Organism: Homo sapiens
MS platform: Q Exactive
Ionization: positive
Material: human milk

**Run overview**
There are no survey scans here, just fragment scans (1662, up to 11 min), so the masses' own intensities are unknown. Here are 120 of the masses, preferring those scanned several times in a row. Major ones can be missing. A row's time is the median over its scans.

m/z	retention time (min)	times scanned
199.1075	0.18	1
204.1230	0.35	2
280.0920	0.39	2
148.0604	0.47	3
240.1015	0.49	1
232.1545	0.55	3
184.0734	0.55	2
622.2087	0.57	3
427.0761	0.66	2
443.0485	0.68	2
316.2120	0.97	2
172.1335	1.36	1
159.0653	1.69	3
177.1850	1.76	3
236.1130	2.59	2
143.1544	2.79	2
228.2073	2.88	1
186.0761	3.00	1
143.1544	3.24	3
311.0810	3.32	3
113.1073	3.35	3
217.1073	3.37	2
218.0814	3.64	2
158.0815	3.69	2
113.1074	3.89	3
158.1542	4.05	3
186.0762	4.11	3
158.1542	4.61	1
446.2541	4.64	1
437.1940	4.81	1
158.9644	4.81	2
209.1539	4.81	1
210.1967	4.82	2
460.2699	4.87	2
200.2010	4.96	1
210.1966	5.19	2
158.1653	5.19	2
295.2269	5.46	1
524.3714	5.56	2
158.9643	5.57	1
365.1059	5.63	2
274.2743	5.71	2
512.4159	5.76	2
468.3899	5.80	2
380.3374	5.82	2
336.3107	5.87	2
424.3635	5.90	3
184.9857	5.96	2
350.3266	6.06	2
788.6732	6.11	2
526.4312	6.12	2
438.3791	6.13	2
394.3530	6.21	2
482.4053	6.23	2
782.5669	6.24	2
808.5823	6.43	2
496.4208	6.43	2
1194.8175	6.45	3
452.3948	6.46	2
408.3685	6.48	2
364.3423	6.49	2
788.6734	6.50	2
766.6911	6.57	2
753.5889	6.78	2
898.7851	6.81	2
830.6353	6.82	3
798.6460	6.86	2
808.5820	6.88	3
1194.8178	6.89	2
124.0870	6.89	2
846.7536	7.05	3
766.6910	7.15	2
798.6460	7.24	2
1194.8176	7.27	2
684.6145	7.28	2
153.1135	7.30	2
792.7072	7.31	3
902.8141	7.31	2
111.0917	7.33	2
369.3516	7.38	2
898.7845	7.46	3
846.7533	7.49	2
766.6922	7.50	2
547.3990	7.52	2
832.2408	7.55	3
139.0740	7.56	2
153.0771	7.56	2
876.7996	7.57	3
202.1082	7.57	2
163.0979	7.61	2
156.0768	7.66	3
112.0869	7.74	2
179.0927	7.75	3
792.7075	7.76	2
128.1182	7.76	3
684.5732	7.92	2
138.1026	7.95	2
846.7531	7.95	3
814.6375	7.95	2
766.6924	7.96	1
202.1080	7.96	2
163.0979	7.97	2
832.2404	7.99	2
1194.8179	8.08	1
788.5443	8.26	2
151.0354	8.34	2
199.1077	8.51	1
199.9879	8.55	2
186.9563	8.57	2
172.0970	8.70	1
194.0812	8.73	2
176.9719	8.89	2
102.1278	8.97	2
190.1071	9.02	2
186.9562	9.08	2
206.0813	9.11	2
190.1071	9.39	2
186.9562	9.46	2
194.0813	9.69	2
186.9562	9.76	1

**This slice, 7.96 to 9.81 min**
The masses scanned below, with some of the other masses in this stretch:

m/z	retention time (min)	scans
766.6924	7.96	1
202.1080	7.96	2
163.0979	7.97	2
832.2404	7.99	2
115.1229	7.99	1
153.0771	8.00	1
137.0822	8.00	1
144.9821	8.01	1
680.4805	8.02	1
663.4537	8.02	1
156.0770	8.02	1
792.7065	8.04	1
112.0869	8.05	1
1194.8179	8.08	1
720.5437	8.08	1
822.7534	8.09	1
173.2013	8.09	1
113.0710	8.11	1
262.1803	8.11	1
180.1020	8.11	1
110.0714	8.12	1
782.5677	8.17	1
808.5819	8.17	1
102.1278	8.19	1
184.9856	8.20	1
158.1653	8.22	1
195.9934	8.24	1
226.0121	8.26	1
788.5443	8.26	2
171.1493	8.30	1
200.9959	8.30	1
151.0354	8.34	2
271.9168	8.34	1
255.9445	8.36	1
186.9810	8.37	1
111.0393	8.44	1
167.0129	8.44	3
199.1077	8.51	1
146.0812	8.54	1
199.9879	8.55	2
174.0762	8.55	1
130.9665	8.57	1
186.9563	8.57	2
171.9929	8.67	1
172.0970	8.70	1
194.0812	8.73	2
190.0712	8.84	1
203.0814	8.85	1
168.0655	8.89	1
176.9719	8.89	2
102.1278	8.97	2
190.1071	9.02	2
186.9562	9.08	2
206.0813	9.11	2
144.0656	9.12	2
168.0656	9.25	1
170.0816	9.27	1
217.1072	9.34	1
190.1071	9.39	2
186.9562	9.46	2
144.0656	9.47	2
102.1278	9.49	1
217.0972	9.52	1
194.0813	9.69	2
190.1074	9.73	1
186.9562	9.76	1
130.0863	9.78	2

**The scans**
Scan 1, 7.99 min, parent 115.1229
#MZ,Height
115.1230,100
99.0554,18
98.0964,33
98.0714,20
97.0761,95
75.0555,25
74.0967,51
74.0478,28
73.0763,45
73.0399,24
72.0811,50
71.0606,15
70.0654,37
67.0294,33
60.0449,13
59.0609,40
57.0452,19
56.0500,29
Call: The ion is C6H15N2+. Confidence 1.00. Class: Organonitrogen compounds.
Assigned peaks: 115.1230 = C6H15N2+ (precursor) | 98.0964 = C6H12N+ loss of NH3 | 74.0967 = C4H12N+ loss of C2H3N | 73.0763 = C3H9N2+ loss of C3H6 | 72.0811 = C4H10N+ loss of C2H5N | 71.0606 = C3H7N2+ loss of C3H8 | 70.0654 = C4H8N+ loss of C2H7N | 59.0609 = C2H7N2+ loss of C4H8 | 57.0452 = C2H5N2+ loss of C4H10 | 56.0500 = C3H6N+ loss of C3H9N

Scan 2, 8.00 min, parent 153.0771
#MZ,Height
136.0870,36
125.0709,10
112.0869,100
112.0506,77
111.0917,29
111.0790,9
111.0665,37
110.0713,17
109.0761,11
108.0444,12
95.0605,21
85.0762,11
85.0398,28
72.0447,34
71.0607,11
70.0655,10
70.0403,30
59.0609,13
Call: Ion formula probably C6H9N4O+. Confidence 0.85.
Assigned peaks: 112.0506 = C4H6N3O+ loss of C2H3N | 111.0665 = C4H7N4+ loss of C2H2O | 110.0713 = C5H8N3+ loss of HNCO | 95.0605 = C5H7N2+ loss of CH2N2O | 85.0762 = C4H9N2+ loss of C2N2O | 85.0398 = C3H5N2O+ loss of C3H4N2 | 72.0447 = C3H6NO+ loss of C3H3N3 | 71.0607 = C3H7N2+ loss of C3H2N2O | 70.0655 = C4H8N+ loss of C2HN3O | 59.0609 = C2H7N2+ loss of C4H2N2O

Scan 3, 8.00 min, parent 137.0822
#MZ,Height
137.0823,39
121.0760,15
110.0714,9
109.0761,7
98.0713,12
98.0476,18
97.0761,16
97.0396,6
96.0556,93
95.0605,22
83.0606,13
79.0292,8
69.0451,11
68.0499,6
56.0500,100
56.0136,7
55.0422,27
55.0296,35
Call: The ion is C6H9N4+. Confidence 0.99.
Assigned peaks: 137.0823 = C6H9N4+ (precursor) | 110.0714 = C5H8N3+ loss of HCN | 98.0713 = C4H8N3+ loss of C2HN | 97.0761 = C5H9N2+ loss of CN2 | 96.0556 = C4H6N3+ loss of C2H3N | 95.0605 = C5H7N2+ loss of CH2N2 | 83.0606 = C4H7N2+ loss of C2H2N2 | 79.0292 = C4H3N2+ loss of C2H6N2 | 69.0451 = C3H5N2+ loss of C3H4N2 | 68.0499 = C4H6N+ loss of C2H3N3 | 56.0500 = C3H6N+ loss of C3H3N3 | 55.0296 = C2H3N2+ loss of C4H6N2

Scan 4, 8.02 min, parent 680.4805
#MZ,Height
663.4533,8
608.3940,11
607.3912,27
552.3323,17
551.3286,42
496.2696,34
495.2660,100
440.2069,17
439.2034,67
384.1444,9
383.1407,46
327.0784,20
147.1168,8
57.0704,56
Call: Likely formula C42H63O4P ([M+NH4]+, ion C42H67NO4P+). Confidence 0.96. Class: Organic phosphoric acids and derivatives.
Assigned peaks: 663.4533 = C42H64O4P+ loss of NH3 | 607.3912 = C38H56O4P+ loss of C4H11N | 551.3286 = C34H48O4P+ loss of C8H19N | 495.2660 = C30H40O4P+ loss of C12H27N | 439.2034 = C26H32O4P+ | 383.1407 = C22H24O4P+ | 327.0784 = C18H16O4P+ | 147.1168 = C11H15+ | 57.0704 = C4H9+

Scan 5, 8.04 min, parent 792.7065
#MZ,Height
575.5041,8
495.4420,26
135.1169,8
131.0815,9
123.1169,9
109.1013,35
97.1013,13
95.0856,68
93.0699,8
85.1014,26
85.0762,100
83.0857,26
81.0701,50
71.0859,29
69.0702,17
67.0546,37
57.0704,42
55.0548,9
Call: [M+NH4]+ of TG 46:2, C49H90O6 (rule-based lipid annotation).
Assigned peaks: 575.5041 = C37H67O4+ | 495.4420 = C31H59O4+ | 135.1169 = C10H15+ | 123.1169 = C9H15+ | 109.1013 = C8H13+ | 97.1013 = C7H13+ | 95.0856 = C7H11+ | 93.0699 = C7H9+ | 85.1014 = C6H13+ | 83.0857 = C6H11+ | 81.0701 = C6H9+ | 71.0859 = C5H11+ | 69.0702 = C5H9+ | 67.0546 = C5H7+ | 57.0704 = C4H9+ | 55.0548 = C4H7+

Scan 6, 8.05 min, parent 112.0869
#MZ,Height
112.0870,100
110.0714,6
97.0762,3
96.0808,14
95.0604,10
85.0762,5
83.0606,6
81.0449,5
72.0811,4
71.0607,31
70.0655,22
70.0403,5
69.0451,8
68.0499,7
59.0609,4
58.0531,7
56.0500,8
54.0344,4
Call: The ion is C5H10N3+. Confidence 1.00.
Assigned peaks: 112.0870 = C5H10N3+ (precursor) | 95.0604 = C5H7N2+ loss of NH3 | 85.0762 = C4H9N2+ loss of HCN | 83.0606 = C4H7N2+ loss of CH3N | 81.0449 = C4H5N2+ loss of CH5N | 72.0811 = C4H10N+ loss of CN2 | 71.0607 = C3H7N2+ loss of C2H3N | 70.0655 = C4H8N+ loss of CH2N2 | 69.0451 = C3H5N2+ loss of C2H5N | 68.0499 = C4H6N+ loss of CH4N2 | 59.0609 = C2H7N2+ loss of C3H3N | 56.0500 = C3H6N+ loss of C2H4N2 | 54.0344 = C3H4N+ loss of C2H6N2

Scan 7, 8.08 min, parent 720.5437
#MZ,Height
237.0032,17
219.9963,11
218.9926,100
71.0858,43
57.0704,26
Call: Small ions: 71.0858 C5H11+, 57.0704 C4H9+.

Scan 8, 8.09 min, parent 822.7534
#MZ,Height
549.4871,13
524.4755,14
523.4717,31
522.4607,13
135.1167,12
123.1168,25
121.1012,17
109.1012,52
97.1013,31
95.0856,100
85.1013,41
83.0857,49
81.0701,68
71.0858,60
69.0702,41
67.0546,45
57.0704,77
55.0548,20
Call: Lipid: TG 48:1 (C51H96O6, [M+NH4]+).
Assigned peaks: 549.4871 = C35H65O4+ | 523.4717 = C33H63O4+ | 135.1167 = C10H15+ | 123.1168 = C9H15+ | 121.1012 = C9H13+ | 109.1012 = C8H13+ | 97.1013 = C7H13+ | 95.0856 = C7H11+ | 85.1013 = C6H13+ | 83.0857 = C6H11+ | 81.0701 = C6H9+ | 71.0858 = C5H11+ | 69.0702 = C5H9+ | 67.0546 = C5H7+ | 57.0704 = C4H9+ | 55.0548 = C4H7+

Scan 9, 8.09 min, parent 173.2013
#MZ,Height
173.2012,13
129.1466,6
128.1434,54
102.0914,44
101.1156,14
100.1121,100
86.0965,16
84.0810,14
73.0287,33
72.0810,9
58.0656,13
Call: Likely formula C10H24N2 ([M+H]+, ion C10H25N2+). Confidence 0.98. Class: Organonitrogen compounds.
Assigned peaks: 173.2012 = C10H25N2+ (precursor) | 128.1434 = C8H18N+ loss of C2H7N | 100.1121 = C6H14N+ loss of C4H11N | 86.0965 = C5H12N+ loss of C5H13N | 84.0810 = C5H10N+ | 72.0810 = C4H10N+ loss of C6H15N | 58.0656 = C3H8N+ loss of C7H17N

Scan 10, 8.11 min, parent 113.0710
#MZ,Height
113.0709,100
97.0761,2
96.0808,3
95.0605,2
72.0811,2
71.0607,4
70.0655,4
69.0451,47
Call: The ion is C5H9N2O+. Confidence 1.00.
Assigned peaks: 113.0709 = C5H9N2O+ (precursor) | 95.0605 = C5H7N2+ loss of H2O | 71.0607 = C3H7N2+ loss of C2H2O | 70.0655 = C4H8N+ loss of HNCO | 69.0451 = C3H5N2+ loss of C2H4O

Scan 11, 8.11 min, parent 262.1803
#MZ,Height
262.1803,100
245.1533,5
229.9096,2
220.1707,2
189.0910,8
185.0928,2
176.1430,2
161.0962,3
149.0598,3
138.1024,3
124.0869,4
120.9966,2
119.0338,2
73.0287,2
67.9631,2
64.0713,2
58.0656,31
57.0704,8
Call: The ion is C16H24NO2+. Confidence 1.00.
Assigned peaks: 262.1803 = C16H24NO2+ (precursor) | 245.1533 = C16H21O2+ loss of NH3 | 220.1707 = C14H22NO+ loss of C2H2O | 189.0910 = C12H13O2+ loss of C4H11N | 176.1430 = C12H18N+ loss of C4H6O2 | 161.0962 = C11H13O+ loss of C5H11NO | 149.0598 = C9H9O2+ loss of C7H15N | 73.0287 = C3H5O2+ loss of C13H19N | 58.0656 = C3H8N+ | 57.0704 = C4H9+

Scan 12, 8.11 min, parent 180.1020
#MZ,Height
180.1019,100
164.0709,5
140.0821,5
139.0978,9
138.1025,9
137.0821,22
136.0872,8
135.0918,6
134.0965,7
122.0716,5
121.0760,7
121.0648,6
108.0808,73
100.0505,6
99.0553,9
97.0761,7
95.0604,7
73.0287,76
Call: The ion is C10H14NO2+. Confidence 0.99.
Assigned peaks: 180.1019 = C10H14NO2+ (precursor) | 164.0709 = C9H10NO2+ loss of CH4 | 134.0965 = C9H12N+ loss of CH2O2 | 121.0648 = C8H9O+ loss of C2H5NO | 108.0808 = C7H10N+ loss of C3H4O2 | 73.0287 = C3H5O2+ loss of C7H9N

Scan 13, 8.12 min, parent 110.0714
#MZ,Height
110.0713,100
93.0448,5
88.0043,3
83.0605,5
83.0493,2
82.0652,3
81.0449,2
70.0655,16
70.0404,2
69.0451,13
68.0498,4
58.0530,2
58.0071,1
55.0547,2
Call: The ion is C5H8N3+. Confidence 1.00.
Assigned peaks: 110.0713 = C5H8N3+ (precursor) | 93.0448 = C5H5N2+ loss of NH3 | 83.0605 = C4H7N2+ loss of HCN | 81.0449 = C4H5N2+ loss of CH3N | 70.0655 = C4H8N+ loss of CN2 | 69.0451 = C3H5N2+ loss of C2H3N | 68.0498 = C4H6N+ loss of CH2N2 | 55.0547 = C4H7+ loss of CHN3

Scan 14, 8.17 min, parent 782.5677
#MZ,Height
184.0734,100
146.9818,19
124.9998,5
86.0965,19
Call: The ion is C42H82NNaO8P+. Confidence 0.95. Class: Glycerophospholipids.
Assigned peaks: 146.9818 = C2H5NaO4P+ | 86.0965 = C5H12N+

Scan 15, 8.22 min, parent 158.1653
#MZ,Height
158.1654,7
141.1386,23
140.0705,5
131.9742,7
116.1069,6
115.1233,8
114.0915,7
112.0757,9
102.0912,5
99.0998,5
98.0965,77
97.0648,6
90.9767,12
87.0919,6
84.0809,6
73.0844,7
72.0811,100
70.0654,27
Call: Likely formula C8H19N3 ([M+H]+, ion C8H20N3+). Confidence 0.94. Class: Organonitrogen compounds.
Assigned peaks: 158.1654 = C8H20N3+ (precursor) | 141.1386 = C8H17N2+ loss of NH3 | 115.1233 = C6H15N2+ loss of C2H5N | 98.0965 = C6H12N+ loss of C2H8N2 | 87.0919 = C4H11N2+ loss of C4H9N | 84.0809 = C5H10N+ loss of C3H10N2 | 72.0811 = C4H10N+ loss of C4H10N2 | 70.0654 = C4H8N+ loss of C4H12N2
Ranked candidates for C8H19N3 [M+H]+: 1,4,7-Triazacycloundecane, C1CCNCCNCCNC1, p=50% | 1,4,8-triazacycloundecane, C1CNCCCNCCNC1, p=5% | other, p=45%

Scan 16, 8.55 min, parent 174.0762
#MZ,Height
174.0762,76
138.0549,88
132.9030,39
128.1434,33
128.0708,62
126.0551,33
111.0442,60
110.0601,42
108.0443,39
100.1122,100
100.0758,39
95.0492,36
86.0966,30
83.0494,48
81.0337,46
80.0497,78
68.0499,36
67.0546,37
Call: The ion is C7H12NO4+. Confidence 0.99.
Assigned peaks: 174.0762 = C7H12NO4+ (precursor) | 138.0549 = C7H8NO2+ loss of 2 H2O | 128.0708 = C6H10NO2+ loss of CH2O2 | 126.0551 = C6H8NO2+ loss of CH4O2 | 111.0442 = C6H7O2+ loss of CH5NO2 | 110.0601 = C6H8NO+ loss of CH2O2 + H2O | 108.0443 = C6H6NO+ | 100.0758 = C5H10NO+ loss of C2H2O3 | 95.0492 = C6H7O+ loss of CH5NO3 | 86.0966 = C5H12N+ loss of C2O4 | 83.0494 = C5H7O+ loss of C2H5NO3 | 81.0337 = C5H5O+ loss of C2H7NO3 | 80.0497 = C5H6N+ loss of C2H6O4 | 68.0499 = C4H6N+ loss of C3H6O4 | 67.0546 = C5H7+ loss of C2H5NO4

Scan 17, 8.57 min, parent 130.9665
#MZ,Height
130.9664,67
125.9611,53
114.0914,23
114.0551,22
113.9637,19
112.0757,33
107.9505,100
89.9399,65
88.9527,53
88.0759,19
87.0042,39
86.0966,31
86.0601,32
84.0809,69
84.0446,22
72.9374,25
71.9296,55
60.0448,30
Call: Likely iron adduct ion: FeC2H5NO2+. Confidence 0.97.

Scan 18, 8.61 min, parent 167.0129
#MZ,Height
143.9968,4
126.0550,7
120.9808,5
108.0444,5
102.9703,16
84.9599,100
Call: Likely calcium adduct ion: CaC5H7N2O2+. Confidence 0.65.

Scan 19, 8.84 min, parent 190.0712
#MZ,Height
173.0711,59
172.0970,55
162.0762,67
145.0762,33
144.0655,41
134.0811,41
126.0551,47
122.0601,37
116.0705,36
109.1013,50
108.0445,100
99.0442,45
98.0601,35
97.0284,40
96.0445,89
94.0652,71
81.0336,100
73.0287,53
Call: The ion is C7H12NO5+. Confidence 0.98.
Assigned peaks: 162.0762 = C6H12NO4+ loss of CO | 144.0655 = C6H10NO3+ loss of CH2O2 | 134.0811 = C5H12NO3+ loss of C2O2 | 126.0551 = C6H8NO2+ loss of CH2O2 + H2O | 116.0705 = C5H10NO2+ loss of C2H2O3 | 108.0445 = C6H6NO+ | 99.0442 = C5H7O2+ loss of C2H5NO3 | 98.0601 = C5H8NO+ loss of C2H4O4 | 97.0284 = C5H5O2+ loss of C2H7NO3 | 96.0445 = C5H6NO+ loss of C2H6O4 | 94.0652 = C6H8N+ loss of CH4O5 | 81.0336 = C5H5O+ loss of C2H7NO4 | 73.0287 = C3H5O2+ loss of C4H7NO3

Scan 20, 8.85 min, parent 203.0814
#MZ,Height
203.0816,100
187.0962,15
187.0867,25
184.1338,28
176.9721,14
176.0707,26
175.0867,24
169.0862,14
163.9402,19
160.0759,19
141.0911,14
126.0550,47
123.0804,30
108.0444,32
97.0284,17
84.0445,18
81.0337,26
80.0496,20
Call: Ion formula probably C11H11N2O2+. Confidence 0.59.
Assigned peaks: 203.0816 = C11H11N2O2+ (precursor) | 176.0707 = C10H10NO2+ loss of HCN | 175.0867 = C10H11N2O+ loss of CO | 160.0759 = C10H10NO+ loss of HNCO | 126.0550 = C6H8NO2+ loss of C5H3N | 108.0444 = C6H6NO+ loss of C5H5NO | 97.0284 = C5H5O2+ loss of C6H6N2 | 84.0445 = C4H6NO+ loss of C7H5NO | 81.0337 = C5H5O+ loss of C6H6N2O | 80.0496 = C5H6N+ loss of C6H5NO2

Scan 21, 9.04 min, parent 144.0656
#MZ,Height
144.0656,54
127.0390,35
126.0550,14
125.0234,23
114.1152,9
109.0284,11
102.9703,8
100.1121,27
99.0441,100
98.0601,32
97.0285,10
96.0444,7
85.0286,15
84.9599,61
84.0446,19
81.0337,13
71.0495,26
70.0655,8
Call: The ion is C6H10NO3+. Confidence 0.98.
Assigned peaks: 144.0656 = C6H10NO3+ (precursor) | 127.0390 = C6H7O3+ loss of NH3 | 126.0550 = C6H8NO2+ loss of H2O | 109.0284 = C6H5O2+ loss of H2O + NH3 | 99.0441 = C5H7O2+ loss of CH3NO | 98.0601 = C5H8NO+ loss of CH2O2 | 97.0285 = C5H5O2+ loss of CH5NO | 96.0444 = C5H6NO+ loss of CH4O2 | 85.0286 = C4H5O2+ loss of C2H5NO | 84.0446 = C4H6NO+ loss of C2H4O2 | 81.0337 = C5H5O+ loss of CH5NO2 | 71.0495 = C4H7O+ loss of C2H3NO2 | 70.0655 = C4H8N+ loss of C2H2O3

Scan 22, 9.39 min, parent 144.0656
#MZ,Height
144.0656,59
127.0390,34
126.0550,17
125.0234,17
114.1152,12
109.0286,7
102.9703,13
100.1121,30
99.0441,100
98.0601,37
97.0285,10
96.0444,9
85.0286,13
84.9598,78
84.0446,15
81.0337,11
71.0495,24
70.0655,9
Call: The ion is C6H10NO3+. Confidence 0.98.
Assigned peaks: 144.0656 = C6H10NO3+ (precursor) | 127.0390 = C6H7O3+ loss of NH3 | 126.0550 = C6H8NO2+ loss of H2O | 109.0286 = C6H5O2+ loss of H2O + NH3 | 99.0441 = C5H7O2+ loss of CH3NO | 98.0601 = C5H8NO+ loss of CH2O2 | 97.0285 = C5H5O2+ loss of CH5NO | 96.0444 = C5H6NO+ loss of CH4O2 | 85.0286 = C4H5O2+ loss of C2H5NO | 84.0446 = C4H6NO+ loss of C2H4O2 | 81.0337 = C5H5O+ loss of CH5NO2 | 71.0495 = C4H7O+ loss of C2H3NO2 | 70.0655 = C4H8N+ loss of C2H2O3

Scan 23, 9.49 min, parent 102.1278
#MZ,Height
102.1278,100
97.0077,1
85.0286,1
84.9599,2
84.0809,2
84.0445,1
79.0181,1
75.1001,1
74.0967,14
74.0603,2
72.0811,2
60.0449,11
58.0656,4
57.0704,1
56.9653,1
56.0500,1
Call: Likely formula C6H15N ([M+H]+, ion C6H16N+). Confidence 0.97. Class: Organonitrogen compounds.
Assigned peaks: 102.1278 = C6H16N+ (precursor) | 74.0967 = C4H12N+ loss of C2H4 | 72.0811 = C4H10N+ loss of C2H6 | 58.0656 = C3H8N+ loss of C3H8 | 57.0704 = C4H9+ loss of C2H7N
Ranked candidates for C6H15N [M+H]+: Triethylamine, CCN(CC)CC, p=56% | other, p=44%

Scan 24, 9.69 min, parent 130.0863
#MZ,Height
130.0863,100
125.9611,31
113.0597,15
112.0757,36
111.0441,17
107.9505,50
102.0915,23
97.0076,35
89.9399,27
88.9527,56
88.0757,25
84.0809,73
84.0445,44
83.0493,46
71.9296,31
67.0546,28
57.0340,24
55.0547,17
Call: The ion is C6H12NO2+. Confidence 1.00.
Assigned peaks: 130.0863 = C6H12NO2+ (precursor) | 113.0597 = C6H9O2+ loss of NH3 | 112.0757 = C6H10NO+ loss of H2O | 102.0915 = C5H12NO+ loss of CO | 88.0757 = C4H10NO+ loss of C2H2O | 84.0809 = C5H10N+ loss of CH2O2 | 84.0445 = C4H6NO+ loss of C2H6O | 83.0493 = C5H7O+ loss of CH5NO | 67.0546 = C5H7+ loss of CH5NO2 | 57.0340 = C3H5O+ loss of C3H7NO | 55.0547 = C4H7+ loss of C2H5NO2
Ranked candidates: Afegostat, OCC1CNCC(O)C1O as [M+H-H2O]+, p=22% | Nipecotic acid, O=C(O)C1CCCNC1 as [M+H]+, p=12% | 2-aminocyclopentanecarboxylic acid, NC1CCCC1C(=O)O as [M+H]+, p=3% | other, p=63%

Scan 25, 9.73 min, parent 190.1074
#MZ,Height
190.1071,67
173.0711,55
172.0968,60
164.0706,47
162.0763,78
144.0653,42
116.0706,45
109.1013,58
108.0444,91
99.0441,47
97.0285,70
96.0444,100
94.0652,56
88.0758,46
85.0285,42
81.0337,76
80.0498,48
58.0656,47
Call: The ion is C8H16NO4+. Confidence 0.92.
Assigned peaks: 190.1071 = C8H16NO4+ (precursor) | 172.0968 = C8H14NO3+ loss of H2O | 162.0763 = C6H12NO4+ loss of C2H4 | 144.0653 = C6H10NO3+ loss of C2H6O | 116.0706 = C5H10NO2+ loss of C3H6O2 | 108.0444 = C6H6NO+ | 99.0441 = C5H7O2+ loss of C3H9NO2 | 97.0285 = C5H5O2+ | 96.0444 = C5H6NO+ | 94.0652 = C6H8N+ | 88.0758 = C4H10NO+ loss of C4H6O3 | 85.0285 = C4H5O2+ loss of C4H11NO2 | 81.0337 = C5H5O+ | 80.0498 = C5H6N+ | 58.0656 = C3H8N+ loss of C5H8O4

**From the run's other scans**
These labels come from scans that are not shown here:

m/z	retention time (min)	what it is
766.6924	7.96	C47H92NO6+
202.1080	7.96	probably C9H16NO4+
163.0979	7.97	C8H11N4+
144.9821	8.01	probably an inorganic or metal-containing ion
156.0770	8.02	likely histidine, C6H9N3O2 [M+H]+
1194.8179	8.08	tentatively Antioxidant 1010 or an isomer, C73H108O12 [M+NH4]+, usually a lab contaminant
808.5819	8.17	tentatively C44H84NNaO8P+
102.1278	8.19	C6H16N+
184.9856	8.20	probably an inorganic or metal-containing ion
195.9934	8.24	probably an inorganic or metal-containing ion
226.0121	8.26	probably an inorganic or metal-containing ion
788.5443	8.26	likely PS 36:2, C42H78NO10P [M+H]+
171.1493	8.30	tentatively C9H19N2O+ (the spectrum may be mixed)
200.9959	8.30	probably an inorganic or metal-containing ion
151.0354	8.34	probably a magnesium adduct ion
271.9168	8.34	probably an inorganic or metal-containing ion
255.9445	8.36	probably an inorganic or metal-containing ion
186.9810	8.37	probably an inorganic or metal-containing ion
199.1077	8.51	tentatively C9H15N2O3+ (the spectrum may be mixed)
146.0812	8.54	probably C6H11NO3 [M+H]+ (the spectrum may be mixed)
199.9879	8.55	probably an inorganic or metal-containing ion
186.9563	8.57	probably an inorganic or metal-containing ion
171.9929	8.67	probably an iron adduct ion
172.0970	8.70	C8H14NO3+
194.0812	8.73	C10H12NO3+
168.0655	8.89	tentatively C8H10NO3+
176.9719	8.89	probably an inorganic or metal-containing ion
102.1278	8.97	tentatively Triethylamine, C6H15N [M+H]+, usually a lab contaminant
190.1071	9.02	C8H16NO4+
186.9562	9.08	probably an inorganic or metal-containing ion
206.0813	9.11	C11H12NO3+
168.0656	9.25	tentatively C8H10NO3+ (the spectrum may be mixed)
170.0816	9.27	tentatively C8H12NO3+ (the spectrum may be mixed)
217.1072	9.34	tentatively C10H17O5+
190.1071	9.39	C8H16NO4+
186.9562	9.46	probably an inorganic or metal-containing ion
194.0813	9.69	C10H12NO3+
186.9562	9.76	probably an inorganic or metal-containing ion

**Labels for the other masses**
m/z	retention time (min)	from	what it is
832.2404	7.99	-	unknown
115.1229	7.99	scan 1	C6H15N2+
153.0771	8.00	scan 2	tentatively C6H9N4O+
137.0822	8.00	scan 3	C6H9N4+
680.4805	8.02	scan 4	probably C42H63O4P [M+NH4]+
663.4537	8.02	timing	probably [M+H]+ of the molecule that gives 680.4805 (C42H63O4P)
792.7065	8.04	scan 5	TG 46:2, C49H90O6 [M+NH4]+
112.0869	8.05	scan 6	C5H10N3+
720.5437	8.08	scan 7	unknown
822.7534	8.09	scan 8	TG 48:1, C51H96O6 [M+NH4]+
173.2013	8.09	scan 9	probably C10H24N2 [M+H]+
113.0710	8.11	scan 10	C5H9N2O+
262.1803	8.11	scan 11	C16H24NO2+
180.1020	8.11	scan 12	C10H14NO2+
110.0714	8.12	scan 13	C5H8N3+
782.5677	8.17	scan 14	C42H82NNaO8P+
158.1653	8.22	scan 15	probably C8H19N3 [M+H]+
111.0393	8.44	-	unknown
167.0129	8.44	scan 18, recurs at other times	probably a calcium adduct ion (perhaps background, or a peak's tail)
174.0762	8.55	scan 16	C7H12NO4+
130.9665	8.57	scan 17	probably an iron adduct ion
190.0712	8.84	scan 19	C7H12NO5+
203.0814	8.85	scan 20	tentatively C11H11N2O2+
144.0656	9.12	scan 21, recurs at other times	C6H10NO3+ (perhaps background, or a peak's tail)
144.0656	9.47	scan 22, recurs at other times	C6H10NO3+ (perhaps background, or a peak's tail)
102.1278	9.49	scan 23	probably C6H15N [M+H]+
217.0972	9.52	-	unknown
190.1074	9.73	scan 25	C8H16NO4+
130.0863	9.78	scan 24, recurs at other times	C6H12NO2+ (perhaps background, or a peak's tail)

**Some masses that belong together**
- At 8.02 min, 2 masses probably come from one molecule, C42H63O4P: 680.4805 [M+NH4]+ and 663.4537 [M+H]+.